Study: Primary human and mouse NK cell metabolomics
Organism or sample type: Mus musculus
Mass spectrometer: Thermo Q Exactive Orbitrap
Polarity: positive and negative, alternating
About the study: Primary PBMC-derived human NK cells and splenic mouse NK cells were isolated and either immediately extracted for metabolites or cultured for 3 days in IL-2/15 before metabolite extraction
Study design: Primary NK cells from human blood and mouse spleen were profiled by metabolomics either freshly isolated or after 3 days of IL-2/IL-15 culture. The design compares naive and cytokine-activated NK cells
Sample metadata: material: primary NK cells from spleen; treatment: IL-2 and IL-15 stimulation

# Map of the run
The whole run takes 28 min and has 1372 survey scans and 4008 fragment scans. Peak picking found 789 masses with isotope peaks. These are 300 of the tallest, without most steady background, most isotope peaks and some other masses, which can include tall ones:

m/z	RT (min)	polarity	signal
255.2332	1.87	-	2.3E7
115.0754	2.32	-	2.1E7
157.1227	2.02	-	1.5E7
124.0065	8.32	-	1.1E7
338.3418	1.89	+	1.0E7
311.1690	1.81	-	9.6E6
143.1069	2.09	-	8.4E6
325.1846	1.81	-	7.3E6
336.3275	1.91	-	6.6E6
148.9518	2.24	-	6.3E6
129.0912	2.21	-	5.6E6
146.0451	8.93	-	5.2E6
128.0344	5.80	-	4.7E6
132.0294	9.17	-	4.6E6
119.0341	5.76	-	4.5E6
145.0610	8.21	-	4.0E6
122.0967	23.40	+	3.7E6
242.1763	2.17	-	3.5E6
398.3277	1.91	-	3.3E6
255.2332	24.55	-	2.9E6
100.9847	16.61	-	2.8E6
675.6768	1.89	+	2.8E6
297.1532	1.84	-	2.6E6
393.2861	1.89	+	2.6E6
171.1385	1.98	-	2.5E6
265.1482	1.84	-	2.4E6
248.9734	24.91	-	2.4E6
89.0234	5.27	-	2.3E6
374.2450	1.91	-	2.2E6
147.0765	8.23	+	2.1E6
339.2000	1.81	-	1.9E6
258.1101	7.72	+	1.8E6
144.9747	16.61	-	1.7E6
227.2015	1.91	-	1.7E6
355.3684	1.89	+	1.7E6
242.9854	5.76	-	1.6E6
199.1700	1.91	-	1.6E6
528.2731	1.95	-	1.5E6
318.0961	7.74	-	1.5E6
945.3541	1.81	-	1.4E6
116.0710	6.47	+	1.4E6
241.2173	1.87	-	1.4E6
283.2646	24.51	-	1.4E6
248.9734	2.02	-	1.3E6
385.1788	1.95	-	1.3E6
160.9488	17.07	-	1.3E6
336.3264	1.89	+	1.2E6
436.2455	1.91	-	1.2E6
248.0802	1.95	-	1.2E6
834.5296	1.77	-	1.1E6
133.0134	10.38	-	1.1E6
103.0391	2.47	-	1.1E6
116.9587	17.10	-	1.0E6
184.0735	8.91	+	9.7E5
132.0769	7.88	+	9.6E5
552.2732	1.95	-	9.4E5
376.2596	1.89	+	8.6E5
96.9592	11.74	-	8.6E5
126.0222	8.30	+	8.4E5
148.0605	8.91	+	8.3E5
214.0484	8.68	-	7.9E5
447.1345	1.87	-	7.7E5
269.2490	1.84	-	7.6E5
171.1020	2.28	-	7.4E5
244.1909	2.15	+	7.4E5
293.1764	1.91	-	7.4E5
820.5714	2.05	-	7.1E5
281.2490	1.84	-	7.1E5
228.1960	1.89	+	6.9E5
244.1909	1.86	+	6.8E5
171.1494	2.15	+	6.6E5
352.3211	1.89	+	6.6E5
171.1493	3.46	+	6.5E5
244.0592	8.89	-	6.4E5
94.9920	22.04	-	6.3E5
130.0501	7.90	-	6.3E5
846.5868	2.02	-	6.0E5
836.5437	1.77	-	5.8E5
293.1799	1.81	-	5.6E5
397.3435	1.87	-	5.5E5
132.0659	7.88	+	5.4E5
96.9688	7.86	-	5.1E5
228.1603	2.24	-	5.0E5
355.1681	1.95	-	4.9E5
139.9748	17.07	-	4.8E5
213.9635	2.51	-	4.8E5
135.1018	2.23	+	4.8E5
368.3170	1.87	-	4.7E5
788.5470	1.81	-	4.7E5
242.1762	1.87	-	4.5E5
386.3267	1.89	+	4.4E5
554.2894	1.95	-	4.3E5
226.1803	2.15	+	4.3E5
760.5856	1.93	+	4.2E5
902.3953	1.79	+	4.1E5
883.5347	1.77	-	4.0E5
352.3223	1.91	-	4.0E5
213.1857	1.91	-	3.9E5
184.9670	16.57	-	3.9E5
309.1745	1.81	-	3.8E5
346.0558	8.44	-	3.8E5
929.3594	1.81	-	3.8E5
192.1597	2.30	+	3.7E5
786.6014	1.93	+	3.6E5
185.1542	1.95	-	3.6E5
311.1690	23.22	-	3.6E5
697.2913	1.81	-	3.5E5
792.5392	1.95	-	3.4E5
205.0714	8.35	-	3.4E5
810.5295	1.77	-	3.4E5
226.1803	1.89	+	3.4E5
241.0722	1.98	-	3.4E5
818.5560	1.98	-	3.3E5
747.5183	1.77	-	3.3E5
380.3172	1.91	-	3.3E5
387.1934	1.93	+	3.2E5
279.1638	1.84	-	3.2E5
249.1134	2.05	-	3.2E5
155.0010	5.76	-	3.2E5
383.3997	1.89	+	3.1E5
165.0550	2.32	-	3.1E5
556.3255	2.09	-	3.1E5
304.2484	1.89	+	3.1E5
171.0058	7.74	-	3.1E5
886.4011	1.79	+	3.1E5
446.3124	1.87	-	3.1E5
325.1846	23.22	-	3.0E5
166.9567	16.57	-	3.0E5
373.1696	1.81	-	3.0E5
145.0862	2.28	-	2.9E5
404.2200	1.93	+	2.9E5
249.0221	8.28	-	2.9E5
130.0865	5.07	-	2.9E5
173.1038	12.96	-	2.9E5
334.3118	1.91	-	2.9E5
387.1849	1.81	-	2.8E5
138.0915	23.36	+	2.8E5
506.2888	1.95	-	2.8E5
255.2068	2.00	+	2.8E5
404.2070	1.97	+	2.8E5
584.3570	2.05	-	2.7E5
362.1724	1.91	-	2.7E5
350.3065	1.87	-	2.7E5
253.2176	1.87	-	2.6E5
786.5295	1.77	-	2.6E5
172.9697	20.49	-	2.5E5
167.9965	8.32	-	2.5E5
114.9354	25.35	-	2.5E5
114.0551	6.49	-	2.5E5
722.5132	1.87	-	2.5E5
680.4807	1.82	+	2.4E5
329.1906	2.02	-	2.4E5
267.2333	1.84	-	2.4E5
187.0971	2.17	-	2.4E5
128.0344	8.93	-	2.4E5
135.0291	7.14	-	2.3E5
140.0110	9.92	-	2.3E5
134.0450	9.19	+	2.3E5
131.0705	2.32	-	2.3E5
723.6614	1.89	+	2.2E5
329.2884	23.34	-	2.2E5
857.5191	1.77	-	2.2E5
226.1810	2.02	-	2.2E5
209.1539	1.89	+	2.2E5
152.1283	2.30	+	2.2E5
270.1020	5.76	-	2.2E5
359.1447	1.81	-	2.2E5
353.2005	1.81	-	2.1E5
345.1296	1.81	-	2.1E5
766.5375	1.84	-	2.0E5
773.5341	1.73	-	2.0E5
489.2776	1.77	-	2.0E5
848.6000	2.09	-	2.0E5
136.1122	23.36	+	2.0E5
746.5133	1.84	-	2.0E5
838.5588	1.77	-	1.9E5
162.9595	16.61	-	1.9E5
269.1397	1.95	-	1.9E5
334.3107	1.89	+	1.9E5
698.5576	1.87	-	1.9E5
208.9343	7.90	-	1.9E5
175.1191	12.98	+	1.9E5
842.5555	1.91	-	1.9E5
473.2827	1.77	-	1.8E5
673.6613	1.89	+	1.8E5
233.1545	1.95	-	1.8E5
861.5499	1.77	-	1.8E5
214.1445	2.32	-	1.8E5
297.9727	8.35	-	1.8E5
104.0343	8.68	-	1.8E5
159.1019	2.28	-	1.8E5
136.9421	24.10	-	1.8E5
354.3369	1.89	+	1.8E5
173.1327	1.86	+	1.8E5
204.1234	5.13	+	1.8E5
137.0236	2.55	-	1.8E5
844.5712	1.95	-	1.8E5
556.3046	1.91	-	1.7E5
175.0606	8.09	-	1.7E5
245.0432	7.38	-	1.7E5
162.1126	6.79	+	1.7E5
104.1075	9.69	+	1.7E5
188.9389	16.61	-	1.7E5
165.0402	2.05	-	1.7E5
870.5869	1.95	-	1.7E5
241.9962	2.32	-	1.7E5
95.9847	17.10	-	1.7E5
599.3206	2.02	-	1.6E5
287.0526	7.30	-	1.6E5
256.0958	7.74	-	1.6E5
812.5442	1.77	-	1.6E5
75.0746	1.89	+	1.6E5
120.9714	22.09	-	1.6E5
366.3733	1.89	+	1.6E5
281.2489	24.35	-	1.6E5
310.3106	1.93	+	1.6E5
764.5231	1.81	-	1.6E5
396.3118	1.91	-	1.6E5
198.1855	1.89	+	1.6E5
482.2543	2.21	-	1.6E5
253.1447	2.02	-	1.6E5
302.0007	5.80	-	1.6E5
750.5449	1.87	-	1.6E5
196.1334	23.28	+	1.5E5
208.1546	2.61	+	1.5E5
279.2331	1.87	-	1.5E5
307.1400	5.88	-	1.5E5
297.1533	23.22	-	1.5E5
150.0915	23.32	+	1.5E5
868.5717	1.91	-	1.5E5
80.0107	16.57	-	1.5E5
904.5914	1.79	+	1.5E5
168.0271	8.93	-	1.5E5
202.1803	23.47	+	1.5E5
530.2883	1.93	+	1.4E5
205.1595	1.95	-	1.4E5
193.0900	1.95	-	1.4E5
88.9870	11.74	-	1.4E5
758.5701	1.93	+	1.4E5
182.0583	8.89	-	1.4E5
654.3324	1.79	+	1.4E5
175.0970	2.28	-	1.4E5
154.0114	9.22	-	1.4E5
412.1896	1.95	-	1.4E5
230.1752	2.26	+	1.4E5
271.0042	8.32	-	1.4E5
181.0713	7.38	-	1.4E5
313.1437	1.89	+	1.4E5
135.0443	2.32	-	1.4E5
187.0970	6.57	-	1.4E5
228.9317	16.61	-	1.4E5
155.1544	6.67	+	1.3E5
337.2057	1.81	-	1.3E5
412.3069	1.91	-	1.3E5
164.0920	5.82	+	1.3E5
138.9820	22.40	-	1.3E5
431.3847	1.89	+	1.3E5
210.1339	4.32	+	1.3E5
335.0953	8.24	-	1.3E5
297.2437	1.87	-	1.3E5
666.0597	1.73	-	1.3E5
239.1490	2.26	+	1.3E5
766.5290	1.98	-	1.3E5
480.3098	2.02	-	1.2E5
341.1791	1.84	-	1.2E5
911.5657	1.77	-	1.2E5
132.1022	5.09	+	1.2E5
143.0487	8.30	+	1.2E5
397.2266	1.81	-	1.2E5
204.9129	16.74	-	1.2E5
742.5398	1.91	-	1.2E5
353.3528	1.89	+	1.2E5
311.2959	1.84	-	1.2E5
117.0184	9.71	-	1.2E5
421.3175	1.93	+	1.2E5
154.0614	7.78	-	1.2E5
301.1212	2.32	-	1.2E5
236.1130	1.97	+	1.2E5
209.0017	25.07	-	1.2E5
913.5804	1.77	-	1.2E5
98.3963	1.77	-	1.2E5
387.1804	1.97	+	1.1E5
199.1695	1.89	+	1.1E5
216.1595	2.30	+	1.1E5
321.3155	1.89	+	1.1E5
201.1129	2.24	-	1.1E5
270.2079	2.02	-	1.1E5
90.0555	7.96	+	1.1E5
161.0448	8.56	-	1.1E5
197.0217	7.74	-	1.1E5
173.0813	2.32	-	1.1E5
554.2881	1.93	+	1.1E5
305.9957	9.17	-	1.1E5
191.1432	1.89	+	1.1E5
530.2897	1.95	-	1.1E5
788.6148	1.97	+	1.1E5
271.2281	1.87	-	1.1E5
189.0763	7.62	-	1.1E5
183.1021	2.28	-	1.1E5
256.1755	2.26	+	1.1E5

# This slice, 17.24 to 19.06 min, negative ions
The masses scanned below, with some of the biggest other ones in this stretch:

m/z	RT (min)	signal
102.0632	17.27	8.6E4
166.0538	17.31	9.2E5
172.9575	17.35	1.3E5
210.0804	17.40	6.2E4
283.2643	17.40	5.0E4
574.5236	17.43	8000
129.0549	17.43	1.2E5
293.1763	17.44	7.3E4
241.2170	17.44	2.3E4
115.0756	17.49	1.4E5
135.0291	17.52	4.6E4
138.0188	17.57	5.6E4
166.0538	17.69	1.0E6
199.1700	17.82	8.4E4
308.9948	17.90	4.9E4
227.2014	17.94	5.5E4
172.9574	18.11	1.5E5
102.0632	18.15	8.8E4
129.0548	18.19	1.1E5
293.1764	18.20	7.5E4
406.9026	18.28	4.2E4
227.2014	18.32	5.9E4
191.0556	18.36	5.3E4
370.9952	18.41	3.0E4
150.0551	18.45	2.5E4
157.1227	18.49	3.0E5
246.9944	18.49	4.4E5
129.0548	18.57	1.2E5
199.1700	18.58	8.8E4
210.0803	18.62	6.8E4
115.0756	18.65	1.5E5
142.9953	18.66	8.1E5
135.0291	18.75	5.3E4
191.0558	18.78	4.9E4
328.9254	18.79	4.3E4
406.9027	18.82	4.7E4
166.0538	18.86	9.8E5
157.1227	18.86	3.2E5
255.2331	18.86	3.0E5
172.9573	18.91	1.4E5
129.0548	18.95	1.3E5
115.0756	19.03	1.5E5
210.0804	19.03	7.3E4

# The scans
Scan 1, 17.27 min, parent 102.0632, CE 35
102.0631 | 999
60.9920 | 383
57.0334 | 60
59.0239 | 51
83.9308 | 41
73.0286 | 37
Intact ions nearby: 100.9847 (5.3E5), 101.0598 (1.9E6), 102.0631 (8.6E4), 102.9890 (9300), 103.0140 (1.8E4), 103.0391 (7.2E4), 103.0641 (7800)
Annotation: Formula: undetermined. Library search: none.

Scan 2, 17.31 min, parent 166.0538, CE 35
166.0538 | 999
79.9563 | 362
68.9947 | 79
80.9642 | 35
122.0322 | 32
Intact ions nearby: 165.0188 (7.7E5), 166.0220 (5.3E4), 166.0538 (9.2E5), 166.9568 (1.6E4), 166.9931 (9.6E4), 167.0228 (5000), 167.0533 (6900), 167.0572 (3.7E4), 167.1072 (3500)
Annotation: Tentative formulas, best first: C5H12NO3S- 0.55. Top candidate: [M-H]- of C5H13NO3S. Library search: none.

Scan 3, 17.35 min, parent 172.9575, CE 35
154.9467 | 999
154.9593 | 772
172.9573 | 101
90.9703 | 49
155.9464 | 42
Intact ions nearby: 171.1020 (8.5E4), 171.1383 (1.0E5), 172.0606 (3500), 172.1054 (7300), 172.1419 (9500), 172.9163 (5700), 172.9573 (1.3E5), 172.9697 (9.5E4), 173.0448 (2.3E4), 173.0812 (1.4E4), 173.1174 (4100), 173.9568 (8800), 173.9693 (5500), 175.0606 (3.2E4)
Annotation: Likely inorganic or metal-containing ion. The spectrum may be mixed.

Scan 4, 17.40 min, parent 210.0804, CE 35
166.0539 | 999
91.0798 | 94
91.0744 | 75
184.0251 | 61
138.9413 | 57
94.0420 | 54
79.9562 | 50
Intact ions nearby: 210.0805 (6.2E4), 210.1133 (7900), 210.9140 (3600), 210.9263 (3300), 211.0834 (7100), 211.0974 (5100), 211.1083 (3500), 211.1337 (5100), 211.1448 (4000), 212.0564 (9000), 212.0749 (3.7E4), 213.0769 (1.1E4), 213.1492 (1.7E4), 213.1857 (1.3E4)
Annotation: Tentative formulas, best first: C7H16NO4S- 0.17. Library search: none.

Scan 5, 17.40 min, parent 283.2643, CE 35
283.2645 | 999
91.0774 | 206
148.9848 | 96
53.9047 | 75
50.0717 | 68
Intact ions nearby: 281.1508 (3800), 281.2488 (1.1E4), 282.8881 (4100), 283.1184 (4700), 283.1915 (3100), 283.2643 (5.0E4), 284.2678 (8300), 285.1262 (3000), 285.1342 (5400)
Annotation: Best ion formula, uncertain: C18H35O2-.

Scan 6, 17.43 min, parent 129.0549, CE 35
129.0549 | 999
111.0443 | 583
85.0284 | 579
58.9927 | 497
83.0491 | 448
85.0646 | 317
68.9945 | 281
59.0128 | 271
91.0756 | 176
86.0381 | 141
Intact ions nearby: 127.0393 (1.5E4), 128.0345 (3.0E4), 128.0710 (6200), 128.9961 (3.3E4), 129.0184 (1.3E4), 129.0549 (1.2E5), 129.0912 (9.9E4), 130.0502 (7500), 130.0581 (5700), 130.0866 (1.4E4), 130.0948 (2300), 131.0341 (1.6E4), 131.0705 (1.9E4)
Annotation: Mass differences fit H2O to 111.0443, CO2 to 85.0646, CH2O2 to 83.0491. Best ion formula, uncertain: C6H9O3-. The spectrum may be mixed.

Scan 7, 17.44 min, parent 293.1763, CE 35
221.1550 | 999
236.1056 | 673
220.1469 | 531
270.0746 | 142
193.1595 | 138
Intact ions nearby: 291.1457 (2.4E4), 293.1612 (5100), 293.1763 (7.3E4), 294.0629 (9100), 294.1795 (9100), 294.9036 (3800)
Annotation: Tentatively CC(C)(C)C1=CC(O)(CCC(=O)O)C=C(C(C)(C)C)C1=O or a related isomer (C17H26O4, [M-H]-).
Chance of each structure for C17H26O4 [M-H]-:
CC(C)(C)C1=CC(O)(CCC(=O)O)C=C(C(C)(C)C)C1=O, p=0.34
2-(3,5-ditert-butyl-4-hydroxyphenoxy)propanoic acid, CC(Oc1cc(C(C)(C)C)c(O)c(C(C)(C)C)c1)C(=O)O, p=0.10
none of these, p=0.56

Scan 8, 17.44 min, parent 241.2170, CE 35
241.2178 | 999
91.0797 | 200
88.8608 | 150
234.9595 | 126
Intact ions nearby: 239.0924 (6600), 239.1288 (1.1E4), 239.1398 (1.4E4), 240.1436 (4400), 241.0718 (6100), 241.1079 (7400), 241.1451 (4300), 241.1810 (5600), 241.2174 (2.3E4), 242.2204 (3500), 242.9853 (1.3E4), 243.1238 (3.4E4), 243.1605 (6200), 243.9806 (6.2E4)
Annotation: Best ion formula, uncertain: C15H29O2-. The spectrum may be mixed.

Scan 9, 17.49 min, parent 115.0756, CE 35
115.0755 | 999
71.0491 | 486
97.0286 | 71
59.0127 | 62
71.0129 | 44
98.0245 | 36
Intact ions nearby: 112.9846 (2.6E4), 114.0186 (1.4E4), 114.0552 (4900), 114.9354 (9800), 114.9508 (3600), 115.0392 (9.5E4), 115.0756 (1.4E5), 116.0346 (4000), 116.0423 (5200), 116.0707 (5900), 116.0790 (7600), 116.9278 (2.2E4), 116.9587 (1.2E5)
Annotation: Mass differences fit C4H8 to 59.0127. By mass alone: 71.0129 C3H3O2-, 59.0127 C2H3O2-. Tentative formulas, best first: C6H11O2- 0.61. Top candidate: [M-H]- of C6H12O2. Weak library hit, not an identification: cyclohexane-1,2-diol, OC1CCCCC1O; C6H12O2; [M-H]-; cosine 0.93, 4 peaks.

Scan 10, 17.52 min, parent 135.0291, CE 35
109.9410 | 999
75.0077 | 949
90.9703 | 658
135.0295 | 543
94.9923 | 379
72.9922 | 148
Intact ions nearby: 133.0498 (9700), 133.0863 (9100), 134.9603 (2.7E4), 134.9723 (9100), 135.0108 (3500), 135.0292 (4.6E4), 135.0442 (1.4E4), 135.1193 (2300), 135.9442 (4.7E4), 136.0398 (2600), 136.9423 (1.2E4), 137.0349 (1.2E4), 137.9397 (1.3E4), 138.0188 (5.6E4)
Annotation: Mass differences fit C2H4O2 to 75.0077. By mass alone: 75.0077 C2H3O3-, 72.9922 C2HO3-. Formula: undetermined. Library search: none. The spectrum may be mixed.

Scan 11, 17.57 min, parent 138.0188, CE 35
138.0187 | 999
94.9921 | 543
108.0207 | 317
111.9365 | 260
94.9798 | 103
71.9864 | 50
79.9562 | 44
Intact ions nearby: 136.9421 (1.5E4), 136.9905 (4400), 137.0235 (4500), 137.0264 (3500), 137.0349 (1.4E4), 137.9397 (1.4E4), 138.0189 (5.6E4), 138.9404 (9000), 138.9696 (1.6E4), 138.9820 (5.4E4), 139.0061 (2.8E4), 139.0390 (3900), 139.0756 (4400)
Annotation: Best ion formula, uncertain: C6H4NO3-. This spectrum alone may not be enough to confirm it.

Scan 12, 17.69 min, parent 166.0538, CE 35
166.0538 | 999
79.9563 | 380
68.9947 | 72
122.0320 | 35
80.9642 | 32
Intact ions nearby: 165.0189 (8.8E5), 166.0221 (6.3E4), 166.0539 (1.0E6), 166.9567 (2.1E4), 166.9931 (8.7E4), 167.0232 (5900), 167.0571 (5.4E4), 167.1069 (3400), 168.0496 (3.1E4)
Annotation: Tentative formulas, best first: C5H12NO3S- 0.55. Top candidate: [M-H]- of C5H13NO3S. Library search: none.

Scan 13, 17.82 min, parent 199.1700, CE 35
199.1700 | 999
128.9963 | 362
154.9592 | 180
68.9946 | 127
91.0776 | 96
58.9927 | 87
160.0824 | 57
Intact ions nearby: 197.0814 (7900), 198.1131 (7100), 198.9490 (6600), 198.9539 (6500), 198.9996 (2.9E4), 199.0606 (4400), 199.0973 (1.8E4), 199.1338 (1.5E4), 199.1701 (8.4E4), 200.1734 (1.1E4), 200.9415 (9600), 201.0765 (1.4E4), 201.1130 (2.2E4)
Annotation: The ion is C12H23O2-.

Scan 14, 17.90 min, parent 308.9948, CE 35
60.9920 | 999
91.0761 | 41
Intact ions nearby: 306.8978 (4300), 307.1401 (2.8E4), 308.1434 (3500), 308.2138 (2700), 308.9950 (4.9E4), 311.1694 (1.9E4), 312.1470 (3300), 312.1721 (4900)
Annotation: Tentative formulas, best first: C9H11O8P2- 0.19. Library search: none.

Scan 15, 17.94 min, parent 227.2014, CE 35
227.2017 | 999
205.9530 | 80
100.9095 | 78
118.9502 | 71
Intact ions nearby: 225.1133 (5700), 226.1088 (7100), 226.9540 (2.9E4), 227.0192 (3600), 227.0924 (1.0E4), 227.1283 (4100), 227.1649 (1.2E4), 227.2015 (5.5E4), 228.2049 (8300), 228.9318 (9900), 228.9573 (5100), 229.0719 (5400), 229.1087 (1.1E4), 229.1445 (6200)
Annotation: Best ion formula, uncertain: C14H27O2-. The spectrum may be mixed.

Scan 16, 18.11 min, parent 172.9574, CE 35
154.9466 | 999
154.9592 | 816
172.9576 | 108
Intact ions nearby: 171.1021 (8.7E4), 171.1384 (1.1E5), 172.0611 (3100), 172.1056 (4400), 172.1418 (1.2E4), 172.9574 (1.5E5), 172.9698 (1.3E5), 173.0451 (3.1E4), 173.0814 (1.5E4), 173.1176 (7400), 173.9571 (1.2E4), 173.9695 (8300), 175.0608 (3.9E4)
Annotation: Likely inorganic or metal-containing ion. The spectrum may be mixed.

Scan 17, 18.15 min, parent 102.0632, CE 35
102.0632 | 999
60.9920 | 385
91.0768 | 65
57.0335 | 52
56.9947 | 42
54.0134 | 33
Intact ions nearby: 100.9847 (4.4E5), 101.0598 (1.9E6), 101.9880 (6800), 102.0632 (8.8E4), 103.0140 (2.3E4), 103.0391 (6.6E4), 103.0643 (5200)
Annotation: Formula: undetermined. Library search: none.

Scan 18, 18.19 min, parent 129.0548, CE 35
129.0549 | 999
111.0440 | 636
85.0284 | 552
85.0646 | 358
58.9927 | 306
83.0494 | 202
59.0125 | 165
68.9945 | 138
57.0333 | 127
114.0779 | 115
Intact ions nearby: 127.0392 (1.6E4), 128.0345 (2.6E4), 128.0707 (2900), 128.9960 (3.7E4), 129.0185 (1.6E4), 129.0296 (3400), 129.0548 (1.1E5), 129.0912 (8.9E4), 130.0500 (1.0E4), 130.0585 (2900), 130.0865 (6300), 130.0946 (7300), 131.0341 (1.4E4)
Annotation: The ion is C6H9O3-.

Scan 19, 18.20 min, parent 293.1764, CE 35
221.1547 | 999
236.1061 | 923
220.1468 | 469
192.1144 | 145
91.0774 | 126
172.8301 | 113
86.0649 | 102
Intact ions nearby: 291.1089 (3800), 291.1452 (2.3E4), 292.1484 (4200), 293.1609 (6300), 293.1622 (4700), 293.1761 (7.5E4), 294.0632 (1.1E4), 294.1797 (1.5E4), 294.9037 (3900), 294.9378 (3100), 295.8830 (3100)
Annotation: Tentatively CC(C)(C)C1=CC(O)(CCC(=O)O)C=C(C(C)(C)C)C1=O or a related isomer (C17H26O4, [M-H]-).
Chance of each structure for C17H26O4 [M-H]-:
CC(C)(C)C1=CC(O)(CCC(=O)O)C=C(C(C)(C)C)C1=O, p=0.34
2-(3,5-ditert-butyl-4-hydroxyphenoxy)propanoic acid, CC(Oc1cc(C(C)(C)C)c(O)c(C(C)(C)C)c1)C(=O)O, p=0.10
none of these, p=0.56

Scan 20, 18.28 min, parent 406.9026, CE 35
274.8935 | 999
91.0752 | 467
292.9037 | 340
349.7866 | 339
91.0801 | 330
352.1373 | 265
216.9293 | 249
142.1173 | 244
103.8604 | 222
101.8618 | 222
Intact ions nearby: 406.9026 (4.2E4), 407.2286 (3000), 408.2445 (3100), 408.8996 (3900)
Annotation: Likely inorganic or metal-containing ion.

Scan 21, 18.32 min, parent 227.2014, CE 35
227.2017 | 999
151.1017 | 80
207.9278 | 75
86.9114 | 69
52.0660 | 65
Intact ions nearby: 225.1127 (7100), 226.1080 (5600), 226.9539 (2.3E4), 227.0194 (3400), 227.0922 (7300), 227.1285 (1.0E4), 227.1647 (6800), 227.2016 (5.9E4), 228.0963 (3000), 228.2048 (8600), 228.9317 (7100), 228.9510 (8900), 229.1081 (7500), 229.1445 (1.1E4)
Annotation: Best ion formula, uncertain: C14H27O2-.

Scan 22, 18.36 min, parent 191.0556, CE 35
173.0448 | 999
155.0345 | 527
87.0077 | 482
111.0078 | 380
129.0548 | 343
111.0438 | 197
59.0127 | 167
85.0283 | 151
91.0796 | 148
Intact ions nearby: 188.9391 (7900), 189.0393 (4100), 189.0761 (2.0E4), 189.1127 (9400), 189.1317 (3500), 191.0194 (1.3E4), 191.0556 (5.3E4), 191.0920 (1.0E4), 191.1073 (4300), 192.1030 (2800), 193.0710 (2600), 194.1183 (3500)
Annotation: Mass differences fit H2O to 173.0448, 2 H2O to 155.0345, C5H8O4 to 59.0127. Best ion formula, uncertain: C7H11O6-.

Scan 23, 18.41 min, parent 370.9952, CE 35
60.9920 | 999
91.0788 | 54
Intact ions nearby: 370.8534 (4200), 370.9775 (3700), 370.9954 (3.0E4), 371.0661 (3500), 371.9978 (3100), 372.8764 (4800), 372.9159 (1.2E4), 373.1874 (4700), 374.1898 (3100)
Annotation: Tentative formulas, best first: C10H13O11P2- 0.54. Top candidate: [M-H]- of C10H14O11P2. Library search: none.

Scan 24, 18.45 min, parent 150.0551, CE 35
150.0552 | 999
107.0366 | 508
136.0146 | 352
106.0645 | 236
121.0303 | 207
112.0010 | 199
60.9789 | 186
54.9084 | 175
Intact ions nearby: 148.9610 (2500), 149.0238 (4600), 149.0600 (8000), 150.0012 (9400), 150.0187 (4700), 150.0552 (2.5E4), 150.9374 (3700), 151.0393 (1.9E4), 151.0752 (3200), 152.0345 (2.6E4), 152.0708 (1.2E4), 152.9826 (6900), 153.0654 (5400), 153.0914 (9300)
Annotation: Mass differences fit CO2 to 106.0645. Tentatively Acetaminophen, CC(=O)Nc1ccc(O)cc1 (C8H9NO2, [M-H]-).

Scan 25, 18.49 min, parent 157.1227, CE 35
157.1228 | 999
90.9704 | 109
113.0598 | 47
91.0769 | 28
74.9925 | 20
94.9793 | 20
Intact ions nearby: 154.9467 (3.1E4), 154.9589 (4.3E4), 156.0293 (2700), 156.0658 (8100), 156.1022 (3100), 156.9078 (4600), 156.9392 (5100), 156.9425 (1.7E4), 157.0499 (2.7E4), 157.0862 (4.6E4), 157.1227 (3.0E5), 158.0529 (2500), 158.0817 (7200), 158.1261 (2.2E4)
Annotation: Best ion formula, uncertain: C9H17O2-.

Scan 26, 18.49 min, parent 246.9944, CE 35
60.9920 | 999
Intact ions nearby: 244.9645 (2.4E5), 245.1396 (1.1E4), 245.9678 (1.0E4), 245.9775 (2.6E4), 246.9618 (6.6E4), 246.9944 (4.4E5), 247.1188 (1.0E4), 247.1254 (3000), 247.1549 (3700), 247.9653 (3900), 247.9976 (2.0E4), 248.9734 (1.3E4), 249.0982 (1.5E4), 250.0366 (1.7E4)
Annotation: Best ion formula, uncertain: C10H9Cl2O3-.
Chance of each structure for C10H10Cl2O3 [M-H]-:
4-(2,4-Dichlorophenoxy)butanoic acid, O=C(O)CCCOc1ccc(Cl)cc1Cl, p=0.30
none of these, p=0.70

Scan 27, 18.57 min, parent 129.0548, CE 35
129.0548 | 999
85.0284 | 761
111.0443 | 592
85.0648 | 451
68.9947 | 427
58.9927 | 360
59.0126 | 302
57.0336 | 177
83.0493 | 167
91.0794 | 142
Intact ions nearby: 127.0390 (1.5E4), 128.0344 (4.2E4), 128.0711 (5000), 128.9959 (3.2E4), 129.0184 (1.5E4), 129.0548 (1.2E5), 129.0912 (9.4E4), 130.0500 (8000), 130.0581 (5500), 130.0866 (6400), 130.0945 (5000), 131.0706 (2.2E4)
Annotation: Mass differences fit H2O to 111.0443, CO2 to 85.0648. Best ion formula, uncertain: C6H9O3-. The spectrum may be mixed.

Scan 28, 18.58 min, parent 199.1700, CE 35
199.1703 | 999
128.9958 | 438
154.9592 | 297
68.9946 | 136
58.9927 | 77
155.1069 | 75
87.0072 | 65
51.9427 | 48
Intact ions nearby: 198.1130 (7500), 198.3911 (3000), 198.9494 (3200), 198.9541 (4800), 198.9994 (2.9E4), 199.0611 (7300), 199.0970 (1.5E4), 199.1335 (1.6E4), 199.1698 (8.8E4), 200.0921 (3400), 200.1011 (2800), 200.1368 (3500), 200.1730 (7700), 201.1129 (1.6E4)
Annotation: The ion is C12H23O2-.

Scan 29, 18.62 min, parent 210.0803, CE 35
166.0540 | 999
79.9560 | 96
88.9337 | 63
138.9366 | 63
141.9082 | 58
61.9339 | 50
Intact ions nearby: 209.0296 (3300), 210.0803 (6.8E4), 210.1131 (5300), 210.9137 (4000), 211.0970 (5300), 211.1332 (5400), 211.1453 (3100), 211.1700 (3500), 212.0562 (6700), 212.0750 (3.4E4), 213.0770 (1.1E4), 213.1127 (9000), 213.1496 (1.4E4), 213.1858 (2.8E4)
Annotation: Tentative formulas, best first: C7H16NO4S- 0.42. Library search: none.

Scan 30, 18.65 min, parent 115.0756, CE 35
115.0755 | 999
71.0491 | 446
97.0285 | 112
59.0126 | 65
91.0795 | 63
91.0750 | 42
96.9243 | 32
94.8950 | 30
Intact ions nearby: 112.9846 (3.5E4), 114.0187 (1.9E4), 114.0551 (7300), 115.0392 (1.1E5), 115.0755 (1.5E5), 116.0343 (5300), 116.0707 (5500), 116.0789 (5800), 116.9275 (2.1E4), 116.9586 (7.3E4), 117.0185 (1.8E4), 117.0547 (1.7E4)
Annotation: Mass differences fit C4H8 to 59.0126. By mass alone: 59.0126 C2H3O2-. Tentative formulas, best first: C6H11O2- 0.50. Top candidate: [M-H]- of C6H12O2. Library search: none.

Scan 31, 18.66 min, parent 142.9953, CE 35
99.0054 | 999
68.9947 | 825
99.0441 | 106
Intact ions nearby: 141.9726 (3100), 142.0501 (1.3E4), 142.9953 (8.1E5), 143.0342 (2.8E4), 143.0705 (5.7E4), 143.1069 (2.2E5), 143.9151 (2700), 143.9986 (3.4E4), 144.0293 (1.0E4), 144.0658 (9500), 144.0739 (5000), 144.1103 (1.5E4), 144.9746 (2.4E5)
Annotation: Mass differences fit CO2 to 99.0054, C2H2O3 to 68.9947. Formula: undetermined. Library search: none.

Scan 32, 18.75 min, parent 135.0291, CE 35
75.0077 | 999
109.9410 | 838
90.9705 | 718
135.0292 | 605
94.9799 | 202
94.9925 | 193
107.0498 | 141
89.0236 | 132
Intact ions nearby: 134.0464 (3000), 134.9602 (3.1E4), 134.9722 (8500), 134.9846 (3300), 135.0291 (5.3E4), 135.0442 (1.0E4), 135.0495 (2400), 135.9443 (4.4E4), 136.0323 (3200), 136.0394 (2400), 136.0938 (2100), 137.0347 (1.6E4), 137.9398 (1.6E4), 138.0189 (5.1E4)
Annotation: Mass differences fit C2H4O2 to 75.0077. By mass alone: 89.0236 C3H5O3-, 75.0077 C2H3O3-. Formula: undetermined. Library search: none. The spectrum may be mixed.

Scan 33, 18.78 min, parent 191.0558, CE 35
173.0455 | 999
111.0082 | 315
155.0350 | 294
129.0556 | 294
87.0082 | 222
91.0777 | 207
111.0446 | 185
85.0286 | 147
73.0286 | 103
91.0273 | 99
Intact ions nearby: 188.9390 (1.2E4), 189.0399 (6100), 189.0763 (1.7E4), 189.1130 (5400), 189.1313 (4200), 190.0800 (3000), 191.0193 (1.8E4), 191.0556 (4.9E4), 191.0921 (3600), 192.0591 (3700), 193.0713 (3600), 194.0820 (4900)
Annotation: Mass differences fit H2O to 173.0455, 2 H2O to 155.0350. Best ion formula, uncertain: C7H11O6-.

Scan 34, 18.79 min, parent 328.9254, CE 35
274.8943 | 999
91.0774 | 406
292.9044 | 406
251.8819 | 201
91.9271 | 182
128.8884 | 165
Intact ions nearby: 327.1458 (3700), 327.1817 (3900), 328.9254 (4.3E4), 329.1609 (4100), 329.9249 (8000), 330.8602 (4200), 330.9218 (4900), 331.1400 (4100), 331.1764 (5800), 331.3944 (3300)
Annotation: Likely inorganic or metal-containing ion.

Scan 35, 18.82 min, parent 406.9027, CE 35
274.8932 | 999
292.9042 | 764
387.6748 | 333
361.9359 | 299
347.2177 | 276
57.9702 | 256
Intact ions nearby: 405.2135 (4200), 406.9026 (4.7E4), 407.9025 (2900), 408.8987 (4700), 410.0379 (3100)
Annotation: Likely inorganic or metal-containing ion.

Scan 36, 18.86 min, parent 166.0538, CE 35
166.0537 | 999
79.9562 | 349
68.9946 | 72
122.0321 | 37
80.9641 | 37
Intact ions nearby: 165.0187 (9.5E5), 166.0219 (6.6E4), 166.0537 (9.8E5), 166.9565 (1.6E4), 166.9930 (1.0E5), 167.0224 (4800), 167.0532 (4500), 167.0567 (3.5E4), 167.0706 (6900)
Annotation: Tentative formulas, best first: C5H12NO3S- 0.55. Top candidate: [M-H]- of C5H13NO3S. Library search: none.

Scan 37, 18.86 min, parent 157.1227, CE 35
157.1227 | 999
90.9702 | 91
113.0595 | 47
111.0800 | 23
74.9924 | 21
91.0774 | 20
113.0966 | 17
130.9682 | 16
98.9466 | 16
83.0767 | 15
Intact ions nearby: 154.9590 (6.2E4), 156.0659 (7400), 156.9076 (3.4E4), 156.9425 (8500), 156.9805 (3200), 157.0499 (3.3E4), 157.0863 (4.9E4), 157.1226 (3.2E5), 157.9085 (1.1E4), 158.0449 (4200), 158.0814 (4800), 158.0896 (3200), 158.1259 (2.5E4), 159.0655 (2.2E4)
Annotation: Mass differences fit C2H6O to 111.0800. By mass alone: 91.0774 C4H11O2-. Formula: undetermined. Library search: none.

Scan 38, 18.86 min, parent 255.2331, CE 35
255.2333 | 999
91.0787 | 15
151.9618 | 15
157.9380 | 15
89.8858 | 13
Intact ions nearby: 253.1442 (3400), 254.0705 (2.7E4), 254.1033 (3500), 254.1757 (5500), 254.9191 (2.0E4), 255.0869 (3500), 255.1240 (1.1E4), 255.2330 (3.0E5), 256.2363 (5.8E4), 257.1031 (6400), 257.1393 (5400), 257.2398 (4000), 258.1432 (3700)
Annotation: Best ion formula, uncertain: C16H31O2-.

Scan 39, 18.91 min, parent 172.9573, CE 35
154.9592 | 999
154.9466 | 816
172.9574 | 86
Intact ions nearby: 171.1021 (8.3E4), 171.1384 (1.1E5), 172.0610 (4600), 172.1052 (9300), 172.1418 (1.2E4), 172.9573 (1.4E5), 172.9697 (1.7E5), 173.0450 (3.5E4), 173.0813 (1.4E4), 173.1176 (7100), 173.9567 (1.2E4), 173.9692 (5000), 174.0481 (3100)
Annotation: Likely inorganic or metal-containing ion. The spectrum may be mixed.

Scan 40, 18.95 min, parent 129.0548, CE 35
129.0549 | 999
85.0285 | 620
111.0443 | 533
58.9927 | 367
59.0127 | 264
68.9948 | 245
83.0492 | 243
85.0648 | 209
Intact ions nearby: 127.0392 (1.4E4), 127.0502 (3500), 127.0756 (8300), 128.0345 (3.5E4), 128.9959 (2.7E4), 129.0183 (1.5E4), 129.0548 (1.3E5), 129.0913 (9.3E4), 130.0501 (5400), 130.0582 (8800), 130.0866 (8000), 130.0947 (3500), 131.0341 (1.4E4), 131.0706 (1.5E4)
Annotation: Mass differences fit H2O to 111.0443, CO2 to 85.0648, CH2O2 to 83.0492. Best ion formula, uncertain: C6H9O3-. The spectrum may be mixed.

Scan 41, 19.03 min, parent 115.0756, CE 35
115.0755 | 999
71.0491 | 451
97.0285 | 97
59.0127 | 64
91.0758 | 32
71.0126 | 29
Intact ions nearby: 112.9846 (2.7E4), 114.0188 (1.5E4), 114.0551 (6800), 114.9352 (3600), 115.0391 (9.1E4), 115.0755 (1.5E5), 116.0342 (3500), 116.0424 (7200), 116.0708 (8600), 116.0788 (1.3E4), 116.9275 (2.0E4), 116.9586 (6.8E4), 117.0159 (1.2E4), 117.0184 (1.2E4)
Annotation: Mass differences fit C4H8 to 59.0127. By mass alone: 71.0126 C3H3O2-, 59.0127 C2H3O2-. Tentative formulas, best first: C6H11O2- 0.60. Top candidate: [M-H]- of C6H12O2. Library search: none.

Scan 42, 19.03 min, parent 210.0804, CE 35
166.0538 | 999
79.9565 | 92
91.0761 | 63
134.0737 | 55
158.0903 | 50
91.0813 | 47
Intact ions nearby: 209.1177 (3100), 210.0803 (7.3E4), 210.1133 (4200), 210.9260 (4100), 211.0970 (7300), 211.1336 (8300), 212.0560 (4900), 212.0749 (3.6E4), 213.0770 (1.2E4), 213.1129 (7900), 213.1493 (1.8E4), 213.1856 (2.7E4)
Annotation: By mass alone: 91.0761 C4H11O2-. Tentative formulas, best first: C7H16NO4S- 0.32. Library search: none.

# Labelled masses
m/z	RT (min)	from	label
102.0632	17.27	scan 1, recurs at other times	not assigned (perhaps background, or a peak's tail)
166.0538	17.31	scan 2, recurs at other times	not assigned (perhaps background, or a peak's tail)
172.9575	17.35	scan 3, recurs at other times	probably an inorganic or metal-containing ion (perhaps background, or a peak's tail)
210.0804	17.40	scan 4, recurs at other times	not assigned (perhaps background, or a peak's tail)
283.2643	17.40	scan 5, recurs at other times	tentatively C18H35O2- (perhaps background, or a peak's tail)
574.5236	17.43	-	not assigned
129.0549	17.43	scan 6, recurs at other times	tentatively C6H9O3- (the spectrum may be mixed) (perhaps background, or a peak's tail)
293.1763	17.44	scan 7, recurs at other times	tentatively CC(C)(C)C1=CC(O)(CCC(=O)O)C=C(C(C)(C)C)C1=O or an isomer, C17H26O4 [M-H]-, usually a lab contaminant (perhaps background, or a peak's tail)
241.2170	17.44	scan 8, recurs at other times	tentatively C15H29O2- (the spectrum may be mixed) (perhaps background, or a peak's tail)
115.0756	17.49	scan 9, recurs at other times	not assigned (perhaps background, or a peak's tail)
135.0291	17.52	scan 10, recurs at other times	not assigned (perhaps background, or a peak's tail)
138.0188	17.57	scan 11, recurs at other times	tentatively C6H4NO3- (perhaps background, or a peak's tail)
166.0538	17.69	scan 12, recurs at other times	not assigned (perhaps background, or a peak's tail)
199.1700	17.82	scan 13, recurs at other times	probably C12H23O2- (perhaps background, or a peak's tail)
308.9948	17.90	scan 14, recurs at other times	not assigned (perhaps background, or a peak's tail)
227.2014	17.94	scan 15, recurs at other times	tentatively C14H27O2- (the spectrum may be mixed) (perhaps background, or a peak's tail)
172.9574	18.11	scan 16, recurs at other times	probably an inorganic or metal-containing ion (perhaps background, or a peak's tail)
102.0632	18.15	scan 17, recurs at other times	not assigned (perhaps background, or a peak's tail)
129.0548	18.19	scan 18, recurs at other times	C6H9O3- (perhaps background, or a peak's tail)
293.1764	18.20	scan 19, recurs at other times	tentatively CC(C)(C)C1=CC(O)(CCC(=O)O)C=C(C(C)(C)C)C1=O or an isomer, C17H26O4 [M-H]-, usually a lab contaminant (perhaps background, or a peak's tail)
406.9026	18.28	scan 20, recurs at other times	probably an inorganic or metal-containing ion (perhaps background, or a peak's tail)
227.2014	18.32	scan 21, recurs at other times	tentatively C14H27O2- (perhaps background, or a peak's tail)
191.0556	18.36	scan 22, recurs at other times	tentatively C7H11O6- (perhaps background, or a peak's tail)
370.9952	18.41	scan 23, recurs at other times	not assigned (perhaps background, or a peak's tail)
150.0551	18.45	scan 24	tentatively Acetaminophen, C8H9NO2 [M-H]-
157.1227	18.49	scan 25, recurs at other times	tentatively C9H17O2- (perhaps background, or a peak's tail)
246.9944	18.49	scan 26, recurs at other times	tentatively C10H9Cl2O3- (perhaps background, or a peak's tail)
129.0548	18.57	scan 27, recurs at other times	tentatively C6H9O3- (the spectrum may be mixed) (perhaps background, or a peak's tail)
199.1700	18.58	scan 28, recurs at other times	probably C12H23O2- (perhaps background, or a peak's tail)
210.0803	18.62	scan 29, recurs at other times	not assigned (perhaps background, or a peak's tail)
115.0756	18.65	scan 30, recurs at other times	not assigned (perhaps background, or a peak's tail)
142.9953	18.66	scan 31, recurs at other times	not assigned (perhaps background, or a peak's tail)
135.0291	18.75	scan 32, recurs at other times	not assigned (perhaps background, or a peak's tail)
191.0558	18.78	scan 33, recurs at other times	tentatively C7H11O6- (perhaps background, or a peak's tail)
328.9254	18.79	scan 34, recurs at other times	probably an inorganic or metal-containing ion (perhaps background, or a peak's tail)
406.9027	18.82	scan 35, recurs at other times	probably an inorganic or metal-containing ion (perhaps background, or a peak's tail)
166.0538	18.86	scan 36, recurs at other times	not assigned (perhaps background, or a peak's tail)
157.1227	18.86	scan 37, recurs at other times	not assigned (perhaps background, or a peak's tail)
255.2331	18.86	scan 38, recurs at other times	tentatively C16H31O2- (perhaps background, or a peak's tail)
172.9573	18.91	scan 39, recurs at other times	probably an inorganic or metal-containing ion (perhaps background, or a peak's tail)
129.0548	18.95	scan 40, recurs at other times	tentatively C6H9O3- (the spectrum may be mixed) (perhaps background, or a peak's tail)
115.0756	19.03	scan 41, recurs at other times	not assigned (perhaps background, or a peak's tail)
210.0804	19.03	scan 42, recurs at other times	not assigned (perhaps background, or a peak's tail)